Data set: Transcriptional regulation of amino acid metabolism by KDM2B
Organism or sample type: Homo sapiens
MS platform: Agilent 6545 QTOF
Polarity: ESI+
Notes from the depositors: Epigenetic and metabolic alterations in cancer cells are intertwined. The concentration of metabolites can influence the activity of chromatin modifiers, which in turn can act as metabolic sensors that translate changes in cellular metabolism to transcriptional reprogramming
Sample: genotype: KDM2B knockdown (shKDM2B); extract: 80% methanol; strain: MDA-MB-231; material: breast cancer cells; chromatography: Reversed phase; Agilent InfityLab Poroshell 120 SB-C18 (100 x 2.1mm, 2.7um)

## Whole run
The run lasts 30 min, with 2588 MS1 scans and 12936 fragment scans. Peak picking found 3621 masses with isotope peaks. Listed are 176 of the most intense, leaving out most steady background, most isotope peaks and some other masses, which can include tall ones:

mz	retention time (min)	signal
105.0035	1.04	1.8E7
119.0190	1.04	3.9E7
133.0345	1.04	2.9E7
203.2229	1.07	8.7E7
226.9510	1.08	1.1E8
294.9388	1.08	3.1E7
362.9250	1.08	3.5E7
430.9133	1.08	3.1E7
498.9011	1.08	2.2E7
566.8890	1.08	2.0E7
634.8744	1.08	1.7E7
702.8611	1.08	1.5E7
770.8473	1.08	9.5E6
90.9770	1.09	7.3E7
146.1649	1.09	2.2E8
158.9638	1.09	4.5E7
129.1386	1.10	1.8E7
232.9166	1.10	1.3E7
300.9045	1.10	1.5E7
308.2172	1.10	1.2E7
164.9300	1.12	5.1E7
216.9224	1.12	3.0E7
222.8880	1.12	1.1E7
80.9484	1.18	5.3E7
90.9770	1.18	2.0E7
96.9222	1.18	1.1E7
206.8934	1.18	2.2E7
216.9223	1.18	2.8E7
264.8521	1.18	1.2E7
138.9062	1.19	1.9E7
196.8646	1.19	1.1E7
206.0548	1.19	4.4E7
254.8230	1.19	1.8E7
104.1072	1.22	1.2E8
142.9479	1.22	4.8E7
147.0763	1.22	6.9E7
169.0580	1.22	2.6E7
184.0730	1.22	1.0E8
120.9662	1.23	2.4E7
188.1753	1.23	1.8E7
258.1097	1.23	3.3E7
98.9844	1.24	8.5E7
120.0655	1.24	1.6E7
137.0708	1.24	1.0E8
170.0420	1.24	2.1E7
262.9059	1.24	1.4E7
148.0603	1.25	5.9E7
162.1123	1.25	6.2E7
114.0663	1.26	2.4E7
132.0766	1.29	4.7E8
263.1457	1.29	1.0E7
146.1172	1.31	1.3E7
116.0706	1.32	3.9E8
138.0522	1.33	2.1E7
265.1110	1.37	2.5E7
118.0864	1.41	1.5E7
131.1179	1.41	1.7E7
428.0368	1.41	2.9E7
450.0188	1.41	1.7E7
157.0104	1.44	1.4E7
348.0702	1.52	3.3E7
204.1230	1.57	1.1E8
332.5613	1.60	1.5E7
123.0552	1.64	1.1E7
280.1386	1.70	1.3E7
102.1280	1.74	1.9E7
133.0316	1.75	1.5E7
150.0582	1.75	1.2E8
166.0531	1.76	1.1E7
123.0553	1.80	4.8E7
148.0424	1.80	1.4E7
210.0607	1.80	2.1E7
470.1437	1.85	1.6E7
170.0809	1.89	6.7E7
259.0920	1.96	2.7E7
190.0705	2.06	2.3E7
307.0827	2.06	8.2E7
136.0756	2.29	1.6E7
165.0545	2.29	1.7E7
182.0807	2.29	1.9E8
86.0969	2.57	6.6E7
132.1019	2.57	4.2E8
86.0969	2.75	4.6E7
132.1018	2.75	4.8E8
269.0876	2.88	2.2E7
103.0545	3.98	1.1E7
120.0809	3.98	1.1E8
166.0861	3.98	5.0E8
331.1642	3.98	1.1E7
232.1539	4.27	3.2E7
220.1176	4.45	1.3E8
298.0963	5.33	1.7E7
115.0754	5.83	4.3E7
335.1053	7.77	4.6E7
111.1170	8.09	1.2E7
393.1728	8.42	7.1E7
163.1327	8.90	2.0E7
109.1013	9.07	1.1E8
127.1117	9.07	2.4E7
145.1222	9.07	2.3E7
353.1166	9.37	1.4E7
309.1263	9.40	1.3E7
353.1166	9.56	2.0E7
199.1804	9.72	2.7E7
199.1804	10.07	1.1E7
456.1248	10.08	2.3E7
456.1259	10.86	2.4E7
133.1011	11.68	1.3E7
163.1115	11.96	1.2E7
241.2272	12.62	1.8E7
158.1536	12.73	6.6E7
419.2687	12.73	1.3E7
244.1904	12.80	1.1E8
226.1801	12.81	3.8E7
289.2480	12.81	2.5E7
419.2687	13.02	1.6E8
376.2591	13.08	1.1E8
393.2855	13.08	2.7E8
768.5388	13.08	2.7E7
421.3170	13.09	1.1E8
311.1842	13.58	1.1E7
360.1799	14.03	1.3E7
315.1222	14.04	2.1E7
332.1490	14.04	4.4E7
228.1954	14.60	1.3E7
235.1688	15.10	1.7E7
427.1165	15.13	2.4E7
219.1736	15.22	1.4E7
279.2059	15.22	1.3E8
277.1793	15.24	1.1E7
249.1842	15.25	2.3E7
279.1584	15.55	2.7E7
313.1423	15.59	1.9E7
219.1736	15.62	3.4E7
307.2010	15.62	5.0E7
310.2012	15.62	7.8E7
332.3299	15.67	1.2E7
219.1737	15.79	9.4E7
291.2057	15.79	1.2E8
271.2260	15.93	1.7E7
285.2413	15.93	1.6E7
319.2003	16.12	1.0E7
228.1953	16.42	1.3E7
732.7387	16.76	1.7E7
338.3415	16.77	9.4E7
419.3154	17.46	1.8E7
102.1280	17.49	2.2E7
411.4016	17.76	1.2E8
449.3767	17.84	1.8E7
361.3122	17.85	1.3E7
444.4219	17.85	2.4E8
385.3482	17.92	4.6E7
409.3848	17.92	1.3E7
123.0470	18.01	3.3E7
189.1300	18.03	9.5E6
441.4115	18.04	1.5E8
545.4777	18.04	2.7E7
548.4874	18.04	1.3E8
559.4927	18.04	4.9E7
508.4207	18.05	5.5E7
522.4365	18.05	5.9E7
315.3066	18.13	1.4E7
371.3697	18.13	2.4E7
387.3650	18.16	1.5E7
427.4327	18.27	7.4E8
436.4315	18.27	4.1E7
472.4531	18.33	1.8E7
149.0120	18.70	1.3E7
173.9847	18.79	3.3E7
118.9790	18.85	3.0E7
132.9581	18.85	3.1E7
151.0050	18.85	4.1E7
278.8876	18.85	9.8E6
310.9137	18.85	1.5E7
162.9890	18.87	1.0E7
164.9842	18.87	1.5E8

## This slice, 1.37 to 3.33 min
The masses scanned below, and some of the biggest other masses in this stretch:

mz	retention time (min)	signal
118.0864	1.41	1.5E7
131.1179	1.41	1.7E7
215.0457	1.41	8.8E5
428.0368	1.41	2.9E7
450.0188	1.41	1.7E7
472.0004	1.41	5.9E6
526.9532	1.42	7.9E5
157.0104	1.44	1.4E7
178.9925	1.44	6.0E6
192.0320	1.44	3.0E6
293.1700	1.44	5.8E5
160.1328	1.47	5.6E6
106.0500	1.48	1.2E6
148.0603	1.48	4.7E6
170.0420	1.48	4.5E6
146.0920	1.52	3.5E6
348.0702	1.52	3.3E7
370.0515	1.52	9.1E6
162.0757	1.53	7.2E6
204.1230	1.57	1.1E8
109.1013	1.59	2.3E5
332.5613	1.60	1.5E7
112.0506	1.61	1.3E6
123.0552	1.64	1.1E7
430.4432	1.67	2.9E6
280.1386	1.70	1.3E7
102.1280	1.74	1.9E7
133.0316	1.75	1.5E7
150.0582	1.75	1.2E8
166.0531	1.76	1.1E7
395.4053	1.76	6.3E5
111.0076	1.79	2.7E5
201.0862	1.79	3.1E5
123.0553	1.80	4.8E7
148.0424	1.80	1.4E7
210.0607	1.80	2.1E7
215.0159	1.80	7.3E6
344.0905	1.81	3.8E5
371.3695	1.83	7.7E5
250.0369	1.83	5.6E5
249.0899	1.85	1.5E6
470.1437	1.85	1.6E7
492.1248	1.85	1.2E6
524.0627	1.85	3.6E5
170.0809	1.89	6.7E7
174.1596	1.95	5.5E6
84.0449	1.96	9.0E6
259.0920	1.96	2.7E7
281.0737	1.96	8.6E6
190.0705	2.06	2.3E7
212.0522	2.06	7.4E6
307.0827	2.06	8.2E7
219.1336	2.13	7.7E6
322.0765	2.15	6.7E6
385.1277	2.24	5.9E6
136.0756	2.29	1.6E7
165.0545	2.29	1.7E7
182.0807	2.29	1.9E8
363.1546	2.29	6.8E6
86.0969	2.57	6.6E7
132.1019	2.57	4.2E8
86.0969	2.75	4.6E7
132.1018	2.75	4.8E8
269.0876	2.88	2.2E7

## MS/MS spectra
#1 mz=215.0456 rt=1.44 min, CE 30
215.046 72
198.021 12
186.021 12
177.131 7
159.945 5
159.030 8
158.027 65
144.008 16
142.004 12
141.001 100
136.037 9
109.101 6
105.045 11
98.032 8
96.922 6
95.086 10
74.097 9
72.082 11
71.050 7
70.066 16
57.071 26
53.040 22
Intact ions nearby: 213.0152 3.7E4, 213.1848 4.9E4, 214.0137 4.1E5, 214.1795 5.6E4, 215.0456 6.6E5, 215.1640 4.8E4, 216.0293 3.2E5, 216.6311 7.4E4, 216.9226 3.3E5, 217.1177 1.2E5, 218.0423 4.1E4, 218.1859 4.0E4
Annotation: C6H12N2NaO3S+; most likely C6H12N2O3S as [M+Na]+. No structure assigned. Confidence 0.93. Likely class: Carboxylic acids and derivatives. Another ion of the same compound would help confirm this.
Peak assignments: 53.040 C4H5+ | 57.071 C4H9+ | 70.066 C4H8N+ | 71.050 C4H7O+ | 72.082 C4H10N+ | 74.097 C4H12N+ | 105.045 C6H5N2+ | 136.037 C5H7NNaO2+ (CH5NOS lost) | 141.001 C6H5O2S+ | 158.027 C6H8NO2S+ | 186.021 C5H9NNaO3S+ (CH3N lost) | 198.021 C6H9NNaO3S+ (NH3 lost) | 215.046 C6H12N2NaO3S+ (precursor)

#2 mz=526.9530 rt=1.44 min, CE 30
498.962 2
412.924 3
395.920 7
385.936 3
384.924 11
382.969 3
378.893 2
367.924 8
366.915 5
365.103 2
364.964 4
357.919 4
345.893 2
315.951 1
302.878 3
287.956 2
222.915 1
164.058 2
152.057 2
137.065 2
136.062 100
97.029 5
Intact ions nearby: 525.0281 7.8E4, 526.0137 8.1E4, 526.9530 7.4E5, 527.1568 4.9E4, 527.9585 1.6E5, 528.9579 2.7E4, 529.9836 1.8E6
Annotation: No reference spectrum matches. No formula scored well. Low-mass fragments fit 136.062 C5H6N5+, 97.029 C5H5O2+.

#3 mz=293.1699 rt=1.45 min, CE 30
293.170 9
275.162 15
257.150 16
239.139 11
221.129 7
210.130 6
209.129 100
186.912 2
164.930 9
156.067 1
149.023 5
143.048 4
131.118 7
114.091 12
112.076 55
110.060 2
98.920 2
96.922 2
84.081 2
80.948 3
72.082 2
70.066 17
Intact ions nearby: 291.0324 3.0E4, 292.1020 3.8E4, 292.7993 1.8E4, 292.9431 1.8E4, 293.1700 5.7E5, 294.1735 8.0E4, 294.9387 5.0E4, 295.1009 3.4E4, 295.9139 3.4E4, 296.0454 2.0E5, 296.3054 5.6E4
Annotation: C12H25N2O6+; most likely C12H24N2O6 as [M+H]+. No structure assigned. Confidence 0.97. Likely class: Organooxygen compounds.
Peak assignments: 70.066 C4H8N+ | 112.076 C6H10NO+ | 114.091 C6H12NO+ | 131.118 C6H15N2O+ | 149.023 C8H5O3+ | 209.129 C11H17N2O2+ | 221.129 C12H17N2O2+ | 239.139 C12H19N2O3+ (3 H2O lost) | 257.150 C12H21N2O4+ (2 H2O lost) | 293.170 C12H25N2O6+ (precursor)
Chance of each structure for C12H24N2O6 [M+H]+: CC(=O)NCCCCNCC(=O)C(O)C(O)C(O)CO (in silico): 16% | not listed: 84%

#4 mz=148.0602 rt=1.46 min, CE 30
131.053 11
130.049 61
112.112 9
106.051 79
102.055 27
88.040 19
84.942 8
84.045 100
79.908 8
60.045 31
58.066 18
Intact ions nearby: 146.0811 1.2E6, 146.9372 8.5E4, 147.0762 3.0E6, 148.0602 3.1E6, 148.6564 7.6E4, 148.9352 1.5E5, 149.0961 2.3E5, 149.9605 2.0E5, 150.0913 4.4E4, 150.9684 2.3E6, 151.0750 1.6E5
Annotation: [M+H]+ of C5H9NO4, probably glutamic acid, NC(CCC(=O)O)C(=O)O. This scan alone may not settle the call. Confidence 0.87.
Peak assignments: 58.066 C3H8N+ (C2H2O4 lost) | 60.045 C2H6NO+ (C3H4O3 lost) | 84.045 C4H6NO+ (CH2O2 + H2O lost) | 88.040 C3H6NO2+ (C2H4O2 lost) | 102.055 C4H8NO2+ (CH2O2 lost) | 106.051 C3H8NO3+ (C2H2O lost) | 130.049 C5H8NO3+ (H2O lost)
Chance of each structure for C5H9NO4 [M+H]+: glutamic acid, NC(CCC(=O)O)C(=O)O: 87% | not listed: 13%

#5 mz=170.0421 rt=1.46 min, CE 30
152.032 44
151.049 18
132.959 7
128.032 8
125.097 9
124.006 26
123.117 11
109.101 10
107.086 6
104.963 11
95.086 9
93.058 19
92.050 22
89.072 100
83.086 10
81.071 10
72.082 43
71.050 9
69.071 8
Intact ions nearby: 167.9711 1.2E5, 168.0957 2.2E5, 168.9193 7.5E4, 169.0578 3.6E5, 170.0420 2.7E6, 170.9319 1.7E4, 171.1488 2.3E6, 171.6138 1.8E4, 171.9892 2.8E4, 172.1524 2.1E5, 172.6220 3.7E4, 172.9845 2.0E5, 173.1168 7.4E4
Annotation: Comes out with scan 4, and together they fit one molecule, C5H9NO4, as [M+H]+ there and [M+Na]+ here. So this ion is probably C5H9NNaO4+.

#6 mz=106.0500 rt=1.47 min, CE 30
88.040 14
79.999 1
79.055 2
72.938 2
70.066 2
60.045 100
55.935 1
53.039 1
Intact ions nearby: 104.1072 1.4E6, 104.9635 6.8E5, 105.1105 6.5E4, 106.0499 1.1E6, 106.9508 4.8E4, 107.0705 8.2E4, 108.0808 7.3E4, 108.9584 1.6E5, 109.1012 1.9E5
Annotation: Composition C3H8NO3+; not identified further. Confidence 1.00. Likely class: Carboxylic acids and derivatives.
Peak assignments: 60.045 C2H6NO+ (CH2O2 lost) | 88.040 C3H6NO2+ (H2O lost)

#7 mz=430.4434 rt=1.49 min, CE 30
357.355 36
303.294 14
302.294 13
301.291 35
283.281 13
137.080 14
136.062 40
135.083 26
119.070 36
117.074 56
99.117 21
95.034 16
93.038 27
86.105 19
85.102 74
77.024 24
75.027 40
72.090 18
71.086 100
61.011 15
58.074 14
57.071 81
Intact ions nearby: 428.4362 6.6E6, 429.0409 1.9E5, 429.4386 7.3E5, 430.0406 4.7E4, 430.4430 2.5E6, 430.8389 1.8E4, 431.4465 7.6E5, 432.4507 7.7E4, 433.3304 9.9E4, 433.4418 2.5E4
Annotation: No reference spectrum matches. No formula scored well. Low-mass fragments fit 136.062 C5H6N5+, 119.070 C5H11O3+, 99.117 C7H15+, 85.102 C6H13+, 77.024 C2H5O3+, 71.086 C5H11+.

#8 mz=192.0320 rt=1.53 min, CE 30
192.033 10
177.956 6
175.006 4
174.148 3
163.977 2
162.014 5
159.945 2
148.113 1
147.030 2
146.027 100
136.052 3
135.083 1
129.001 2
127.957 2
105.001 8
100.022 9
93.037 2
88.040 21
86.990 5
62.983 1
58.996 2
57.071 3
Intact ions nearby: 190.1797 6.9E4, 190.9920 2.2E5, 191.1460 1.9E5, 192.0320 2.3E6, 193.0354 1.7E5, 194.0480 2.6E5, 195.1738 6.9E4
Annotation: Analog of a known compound (CC(NC(CS)C(=O)O)C(=O)O); mass difference -2.0157, -H2. (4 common, 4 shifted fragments) Formula C6H9NO4S, [M+H]+. Most simply two fewer hydrogens (one more ring or double bond), position undetermined. The formula is firmer than the structure.
Peak assignments: 58.996 C2H3S+ | 86.990 C3H3OS+ | 88.040 C3H6NO2+ | 100.022 C4H6NS+ (C2H4O4 lost) | 105.001 C3H5O2S+ (C3H5NO2 lost) | 129.001 C5H5O2S+ (CH5NO2 lost) | 146.027 C5H8NO2S+ (CH2O2 lost) | 192.033 C6H10NO4S+ (precursor)

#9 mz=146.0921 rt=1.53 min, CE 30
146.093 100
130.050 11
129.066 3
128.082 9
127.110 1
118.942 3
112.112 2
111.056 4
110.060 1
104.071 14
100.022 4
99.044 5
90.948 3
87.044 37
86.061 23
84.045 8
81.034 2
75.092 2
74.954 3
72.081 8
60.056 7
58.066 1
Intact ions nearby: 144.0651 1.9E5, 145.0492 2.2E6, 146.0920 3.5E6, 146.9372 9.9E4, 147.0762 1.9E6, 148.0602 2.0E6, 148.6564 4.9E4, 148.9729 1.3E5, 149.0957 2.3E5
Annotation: C5H12N3O2+; most likely C5H11N3O2 as [M+H]+. No structure assigned. Confidence 0.98. Likely class: Carboxylic acids and derivatives.
Peak assignments: 58.066 C3H8N+ (C2H4N2O2 lost) | 72.081 C4H10N+ (CH2N2O2 lost) | 75.092 C3H11N2+ (C2HNO2 lost) | 84.045 C4H6NO+ (CH6N2O lost) | 86.061 C4H8NO+ (CH4N2O lost) | 87.044 C4H7O2+ (CH5N3 lost) | 104.071 C4H10NO2+ (CH2N2 lost) | 111.056 C5H7N2O+ (H2O + NH3 lost) | 128.082 C5H10N3O+ (H2O lost) | 129.066 C5H9N2O2+ (NH3 lost) | 146.093 C5H12N3O2+ (precursor)
Chance of each structure for C5H11N3O2 [M+H]+: 4-guanidinobutanoic acid, NC(N)=NCCCC(=O)O: 17% | 4-(hydrazinylmethylideneamino)butanoic acid, NN=CNCCCC(=O)O: 13% | not listed: 70%

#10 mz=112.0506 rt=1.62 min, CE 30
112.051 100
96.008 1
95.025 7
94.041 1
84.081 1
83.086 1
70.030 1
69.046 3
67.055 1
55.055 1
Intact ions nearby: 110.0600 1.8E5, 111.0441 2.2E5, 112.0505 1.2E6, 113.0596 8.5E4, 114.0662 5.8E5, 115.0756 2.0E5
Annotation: Composition C4H6N3O+; not identified further. Confidence 1.00. Likely class: Diazines. Possibly formed in the source.
Peak assignments: 69.046 C3H5N2+ (HNCO lost) | 70.030 C3H4NO+ (CH2N2 lost) | 94.041 C4H4N3+ (H2O lost) | 95.025 C4H3N2O+ (NH3 lost) | 112.051 C4H6N3O+ (precursor)

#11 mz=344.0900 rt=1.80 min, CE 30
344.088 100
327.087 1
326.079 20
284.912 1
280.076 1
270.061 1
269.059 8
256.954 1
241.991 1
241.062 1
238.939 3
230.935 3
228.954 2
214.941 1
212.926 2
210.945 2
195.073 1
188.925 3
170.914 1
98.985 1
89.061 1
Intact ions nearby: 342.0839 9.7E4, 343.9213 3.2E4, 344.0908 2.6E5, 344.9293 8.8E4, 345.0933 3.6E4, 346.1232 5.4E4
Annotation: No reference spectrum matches. No formula scored well. Losses from the precursor: C2H5NO2 to 269.059. Low-mass fragments fit 89.061 C4H9O2+.

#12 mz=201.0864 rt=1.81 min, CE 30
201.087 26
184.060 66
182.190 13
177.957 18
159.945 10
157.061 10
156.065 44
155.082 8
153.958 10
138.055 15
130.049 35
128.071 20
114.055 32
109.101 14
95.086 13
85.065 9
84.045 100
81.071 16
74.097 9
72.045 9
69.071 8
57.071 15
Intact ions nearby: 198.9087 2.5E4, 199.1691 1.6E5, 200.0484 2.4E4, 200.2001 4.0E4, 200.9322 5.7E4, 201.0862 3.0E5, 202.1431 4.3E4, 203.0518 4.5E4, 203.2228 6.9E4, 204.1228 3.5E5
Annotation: Composition C8H13N2O4+; not identified further. Another ion of the same compound would help confirm this. Confidence 0.96.
Peak assignments: 57.071 C4H9+ | 69.071 C5H9+ | 72.045 C3H6NO+ | 81.071 C6H9+ | 84.045 C4H6NO+ | 85.065 C5H9O+ | 95.086 C7H11+ | 114.055 C5H8NO2+ (C3H5NO2 lost) | 128.071 C6H10NO2+ (C2H3NO2 lost) | 138.055 C7H8NO2+ (CH5NO2 lost) | 155.082 C7H11N2O2+ (CH2O2 lost) | 156.065 C7H10NO3+ (CH3NO lost) | 157.061 C6H9N2O3+ (C2H4O lost) | 184.060 C8H10NO4+ (NH3 lost) | 201.087 C8H13N2O4+ (precursor)

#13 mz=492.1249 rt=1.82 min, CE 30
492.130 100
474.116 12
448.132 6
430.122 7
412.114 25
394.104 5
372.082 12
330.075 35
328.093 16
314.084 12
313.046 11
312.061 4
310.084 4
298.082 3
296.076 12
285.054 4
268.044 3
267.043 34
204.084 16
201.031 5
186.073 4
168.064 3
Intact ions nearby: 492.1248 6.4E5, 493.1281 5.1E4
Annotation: C16H27N3NaO11S+; most likely C16H27N3O11S as [M+Na]+. No structure assigned. Confidence 0.81. Likely class: Carboxylic acids and derivatives.
Peak assignments: 168.064 C6H11NNaO3+ | 267.043 C9H12N2NaO4S+ | 285.054 C9H14N2NaO5S+ | 296.076 C11H15NNaO7+ | 310.084 C11H17N3NaO4S+ | 313.046 C10H14N2NaO6S+ | 330.075 C10H17N3NaO6S+ | 430.122 C15H23N2NaO11+• | 474.116 C16H25N3NaO10S+ (H2O lost) | 492.130 C16H27N3NaO11S+ (precursor)
Chance of each structure for C16H27N3O11S [M+Na]+: O=C(O)CNC(=O)C(CS)NC(=O)CCC(NC1OC(CO)C(O)C(O)C1O)C(=O)O: 15% | O=C(O)CNC(=O)C(CS)NC(=O)CCC(NCC1(O)OCC(O)C(O)C1O)C(=O)O: 3% | not listed: 82%

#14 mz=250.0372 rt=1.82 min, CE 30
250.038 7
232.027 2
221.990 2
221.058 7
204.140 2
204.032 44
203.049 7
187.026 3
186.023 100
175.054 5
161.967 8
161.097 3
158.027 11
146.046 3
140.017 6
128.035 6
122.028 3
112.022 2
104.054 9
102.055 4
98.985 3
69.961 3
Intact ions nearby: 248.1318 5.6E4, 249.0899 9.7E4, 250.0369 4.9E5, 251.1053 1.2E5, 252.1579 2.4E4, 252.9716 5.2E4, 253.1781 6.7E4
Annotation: C8H12NO6S+; most likely C8H11NO6S as [M+H]+. No structure assigned. Confidence 0.79. Likely class: Carboxylic acids and derivatives.
Peak assignments: 102.055 C4H8NO2+ | 104.054 C4H10NS+ | 128.035 C5H6NO3+ | 140.017 C6H6NOS+ | 158.027 C6H8NO2S+ (C2H4O4 lost) | 186.023 C7H8NO3S+ (CH2O2 + H2O lost) | 250.038 C8H12NO6S+ (precursor)

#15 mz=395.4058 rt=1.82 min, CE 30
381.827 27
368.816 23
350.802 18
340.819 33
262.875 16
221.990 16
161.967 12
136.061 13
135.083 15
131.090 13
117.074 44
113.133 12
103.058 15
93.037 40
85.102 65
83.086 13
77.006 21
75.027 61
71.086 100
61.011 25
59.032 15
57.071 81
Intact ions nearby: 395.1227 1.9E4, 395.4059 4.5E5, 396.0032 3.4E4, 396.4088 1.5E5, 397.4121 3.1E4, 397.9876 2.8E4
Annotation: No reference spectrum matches. No formula scored well. Low-mass fragments fit 113.133 C8H17+, 85.102 C6H13+, 83.086 C6H11+, 71.086 C5H11+.

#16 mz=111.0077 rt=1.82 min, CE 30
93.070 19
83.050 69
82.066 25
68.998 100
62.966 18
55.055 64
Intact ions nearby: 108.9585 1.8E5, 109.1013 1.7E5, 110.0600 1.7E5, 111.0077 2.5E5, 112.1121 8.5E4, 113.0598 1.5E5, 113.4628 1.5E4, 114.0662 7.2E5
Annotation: Composition C5H3O3+; not identified further. Possibly formed in the source.

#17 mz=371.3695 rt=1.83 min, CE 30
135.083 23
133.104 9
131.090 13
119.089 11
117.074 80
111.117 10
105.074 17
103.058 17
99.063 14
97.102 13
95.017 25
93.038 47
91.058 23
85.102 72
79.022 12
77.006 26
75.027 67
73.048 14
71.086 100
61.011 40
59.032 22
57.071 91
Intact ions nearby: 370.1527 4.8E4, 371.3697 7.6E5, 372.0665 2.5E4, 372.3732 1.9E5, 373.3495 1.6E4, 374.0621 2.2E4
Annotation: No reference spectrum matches. No formula scored well. Low-mass fragments fit 111.117 C8H15+, 97.102 C7H13+, 85.102 C6H13+, 71.086 C5H11+.

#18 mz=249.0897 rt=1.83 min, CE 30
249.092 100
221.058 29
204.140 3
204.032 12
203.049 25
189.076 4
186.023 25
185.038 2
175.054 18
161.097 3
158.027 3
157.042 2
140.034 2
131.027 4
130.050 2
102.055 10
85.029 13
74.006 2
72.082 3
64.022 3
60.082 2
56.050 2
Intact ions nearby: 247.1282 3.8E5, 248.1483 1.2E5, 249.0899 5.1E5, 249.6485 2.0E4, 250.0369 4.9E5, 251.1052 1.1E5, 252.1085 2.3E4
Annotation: Tentative composition C9H17N2O4S+. Another ion of the same compound would help confirm this. Confidence 0.76.
Peak assignments: 56.050 C3H6N+ | 60.082 C3H10N+ | 64.022 CH6NS+ | 72.082 C4H10N+ | 74.006 C2H4NS+ | 85.029 C4H5O2+ | 102.055 C4H8NO2+ | 130.050 C5H8NO3+ | 131.027 C4H7N2OS+ | 140.034 C6H6NO3+ | 158.027 C6H8NO2S+ (C3H9NO2 lost) | 175.054 C6H11N2O2S+ (C3H6O2 lost) | 185.038 C7H9N2O2S+ | 186.023 C7H8NO3S+ | 203.049 C7H11N2O3S+ (C2H6O lost) | 204.032 C7H10NO4S+ (C2H7N lost) | 249.092 C9H17N2O4S+ (precursor)

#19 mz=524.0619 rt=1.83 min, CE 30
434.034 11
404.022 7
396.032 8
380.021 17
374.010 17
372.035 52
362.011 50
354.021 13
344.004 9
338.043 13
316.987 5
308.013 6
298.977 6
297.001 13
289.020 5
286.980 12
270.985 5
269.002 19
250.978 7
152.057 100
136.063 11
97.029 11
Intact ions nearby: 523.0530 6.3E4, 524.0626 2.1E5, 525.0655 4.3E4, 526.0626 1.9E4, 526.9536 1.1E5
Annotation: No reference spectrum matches. No formula scored well. Losses from the precursor: C6H10O5 to 362.011. Low-mass fragments fit 97.029 C5H5O2+.

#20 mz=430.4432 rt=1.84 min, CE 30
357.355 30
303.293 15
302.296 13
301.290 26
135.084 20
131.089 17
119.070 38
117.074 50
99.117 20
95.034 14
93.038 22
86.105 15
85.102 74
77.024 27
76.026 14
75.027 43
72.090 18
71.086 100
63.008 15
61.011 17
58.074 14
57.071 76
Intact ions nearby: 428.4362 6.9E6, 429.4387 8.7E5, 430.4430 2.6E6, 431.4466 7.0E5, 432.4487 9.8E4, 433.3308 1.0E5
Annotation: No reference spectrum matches. No formula scored well. Low-mass fragments fit 119.070 C5H11O3+, 99.117 C7H15+, 85.102 C6H13+, 77.024 C2H5O3+, 71.086 C5H11+.

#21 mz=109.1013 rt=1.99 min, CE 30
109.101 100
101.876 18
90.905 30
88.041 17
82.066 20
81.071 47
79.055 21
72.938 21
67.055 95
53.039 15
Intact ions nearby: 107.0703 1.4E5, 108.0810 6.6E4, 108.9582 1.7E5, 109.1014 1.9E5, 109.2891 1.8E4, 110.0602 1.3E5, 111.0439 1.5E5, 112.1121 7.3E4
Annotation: Tentative composition C8H13+. Confidence 0.51.
Peak assignments: 53.039 C4H5+ (C4H8 lost) | 67.055 C5H7+ (C3H6 lost) | 79.055 C6H7+ (C2H6 lost) | 81.071 C6H9+ (C2H4 lost) | 109.101 C8H13+ (precursor)

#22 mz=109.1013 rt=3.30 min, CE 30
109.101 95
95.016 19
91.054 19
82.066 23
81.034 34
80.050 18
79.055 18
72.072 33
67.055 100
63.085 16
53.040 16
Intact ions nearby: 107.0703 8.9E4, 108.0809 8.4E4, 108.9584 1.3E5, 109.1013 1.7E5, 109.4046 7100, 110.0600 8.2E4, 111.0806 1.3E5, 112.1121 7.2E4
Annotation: Composition C8H13+; not identified further. This scan alone may not settle the call.

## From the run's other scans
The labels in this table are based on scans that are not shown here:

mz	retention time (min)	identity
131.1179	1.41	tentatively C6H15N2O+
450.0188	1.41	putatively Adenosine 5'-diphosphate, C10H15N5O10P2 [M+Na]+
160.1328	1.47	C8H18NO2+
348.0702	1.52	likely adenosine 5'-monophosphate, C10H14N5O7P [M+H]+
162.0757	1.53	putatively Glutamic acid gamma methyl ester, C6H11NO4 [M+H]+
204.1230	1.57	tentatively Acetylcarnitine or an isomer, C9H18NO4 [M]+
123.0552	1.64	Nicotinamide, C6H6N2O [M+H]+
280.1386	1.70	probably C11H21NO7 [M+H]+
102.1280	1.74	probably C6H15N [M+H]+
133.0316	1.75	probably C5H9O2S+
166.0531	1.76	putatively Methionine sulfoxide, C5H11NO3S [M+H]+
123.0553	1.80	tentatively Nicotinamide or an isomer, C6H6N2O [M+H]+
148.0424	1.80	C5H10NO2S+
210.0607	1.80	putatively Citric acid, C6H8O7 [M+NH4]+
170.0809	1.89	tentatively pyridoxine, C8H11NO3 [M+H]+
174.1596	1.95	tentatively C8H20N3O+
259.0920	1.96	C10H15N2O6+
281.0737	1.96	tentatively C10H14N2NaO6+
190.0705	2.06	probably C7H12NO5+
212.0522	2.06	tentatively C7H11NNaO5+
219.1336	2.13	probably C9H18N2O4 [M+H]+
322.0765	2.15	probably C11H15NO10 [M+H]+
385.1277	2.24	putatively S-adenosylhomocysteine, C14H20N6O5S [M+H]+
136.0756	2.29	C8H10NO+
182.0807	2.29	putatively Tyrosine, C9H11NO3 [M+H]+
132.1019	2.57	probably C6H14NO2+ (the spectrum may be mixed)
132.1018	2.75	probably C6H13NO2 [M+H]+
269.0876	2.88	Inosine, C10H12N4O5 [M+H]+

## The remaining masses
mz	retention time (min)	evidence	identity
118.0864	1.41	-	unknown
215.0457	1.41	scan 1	probably C6H12N2O3S [M+Na]+
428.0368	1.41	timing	probably [M+H]+ of the molecule that gives 450.0188 (putatively Adenosine 5'-diphosphate)
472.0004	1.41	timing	probably [M+2Na-H]+ of the molecule that gives 450.0188 (putatively Adenosine 5'-diphosphate)
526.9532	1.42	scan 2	unknown
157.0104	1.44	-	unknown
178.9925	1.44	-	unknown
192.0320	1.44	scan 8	probably C6H9NO4S [M+H]+
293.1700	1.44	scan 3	probably C12H24N2O6 [M+H]+
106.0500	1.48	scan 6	C3H8NO3+
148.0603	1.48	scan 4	likely glutamic acid, C5H9NO4 [M+H]+
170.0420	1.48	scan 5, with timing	probably [M+Na]+ of the molecule that gives 148.0603 (likely glutamic acid)
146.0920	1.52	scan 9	probably C5H11N3O2 [M+H]+
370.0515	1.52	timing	probably [M+Na]+ of the molecule that gives 348.0702 (likely adenosine 5'-monophosphate)
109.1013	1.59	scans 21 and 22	tentatively C8H13+
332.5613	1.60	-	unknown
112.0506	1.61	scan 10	C4H6N3O+
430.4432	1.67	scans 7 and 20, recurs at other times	unknown (perhaps background, or a peak's tail)
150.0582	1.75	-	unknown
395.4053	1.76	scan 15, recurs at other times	unknown (perhaps background, or a peak's tail)
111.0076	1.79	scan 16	probably C5H3O3+
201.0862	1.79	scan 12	probably C8H13N2O4+
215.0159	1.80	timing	probably [M+Na]+ of the molecule that gives 210.0607 (putatively Citric acid)
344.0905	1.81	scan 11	unknown
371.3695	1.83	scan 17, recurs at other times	unknown (perhaps background, or a peak's tail)
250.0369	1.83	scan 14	probably C8H11NO6S [M+H]+
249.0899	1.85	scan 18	tentatively C9H17N2O4S+
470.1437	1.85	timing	probably [M+H]+ of the molecule that gives 492.1248 (C16H27N3O11S)
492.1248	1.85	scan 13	probably C16H27N3O11S [M+Na]+
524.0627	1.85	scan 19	unknown
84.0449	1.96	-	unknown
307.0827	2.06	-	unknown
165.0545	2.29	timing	probably [M+H-NH3]+ of the molecule that gives 182.0807 (putatively Tyrosine)
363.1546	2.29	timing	probably [2M+H]+ of the molecule that gives 182.0807 (putatively Tyrosine)
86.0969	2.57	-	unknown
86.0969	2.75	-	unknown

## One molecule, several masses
- At 1.41 min, 3 masses probably come from one molecule, putatively Adenosine 5'-diphosphate (C10H15N5O10P2): 450.0188 [M+Na]+, 428.0368 [M+H]+ and 472.0004 [M+2Na-H]+.
- At 1.48 min, 2 masses probably come from one molecule, likely glutamic acid (C5H9NO4): 148.0603 [M+H]+ and 170.0420 [M+Na]+.
- At 1.52 min, 2 masses probably come from one molecule, likely adenosine 5'-monophosphate (C10H14N5O7P): 348.0702 [M+H]+ and 370.0515 [M+Na]+.
- At 1.80 min, 2 masses probably come from one molecule, putatively Citric acid (C6H8O7): 210.0607 [M+NH4]+ and 215.0159 [M+Na]+.
- At 1.85 min, 2 masses probably come from one molecule, C16H27N3O11S: 492.1248 [M+Na]+ and 470.1437 [M+H]+.
- At 2.29 min, 3 masses probably come from one molecule, putatively Tyrosine (C9H11NO3): 182.0807 [M+H]+, 363.1546 [2M+H]+ and 165.0545 [M+H-NH3]+.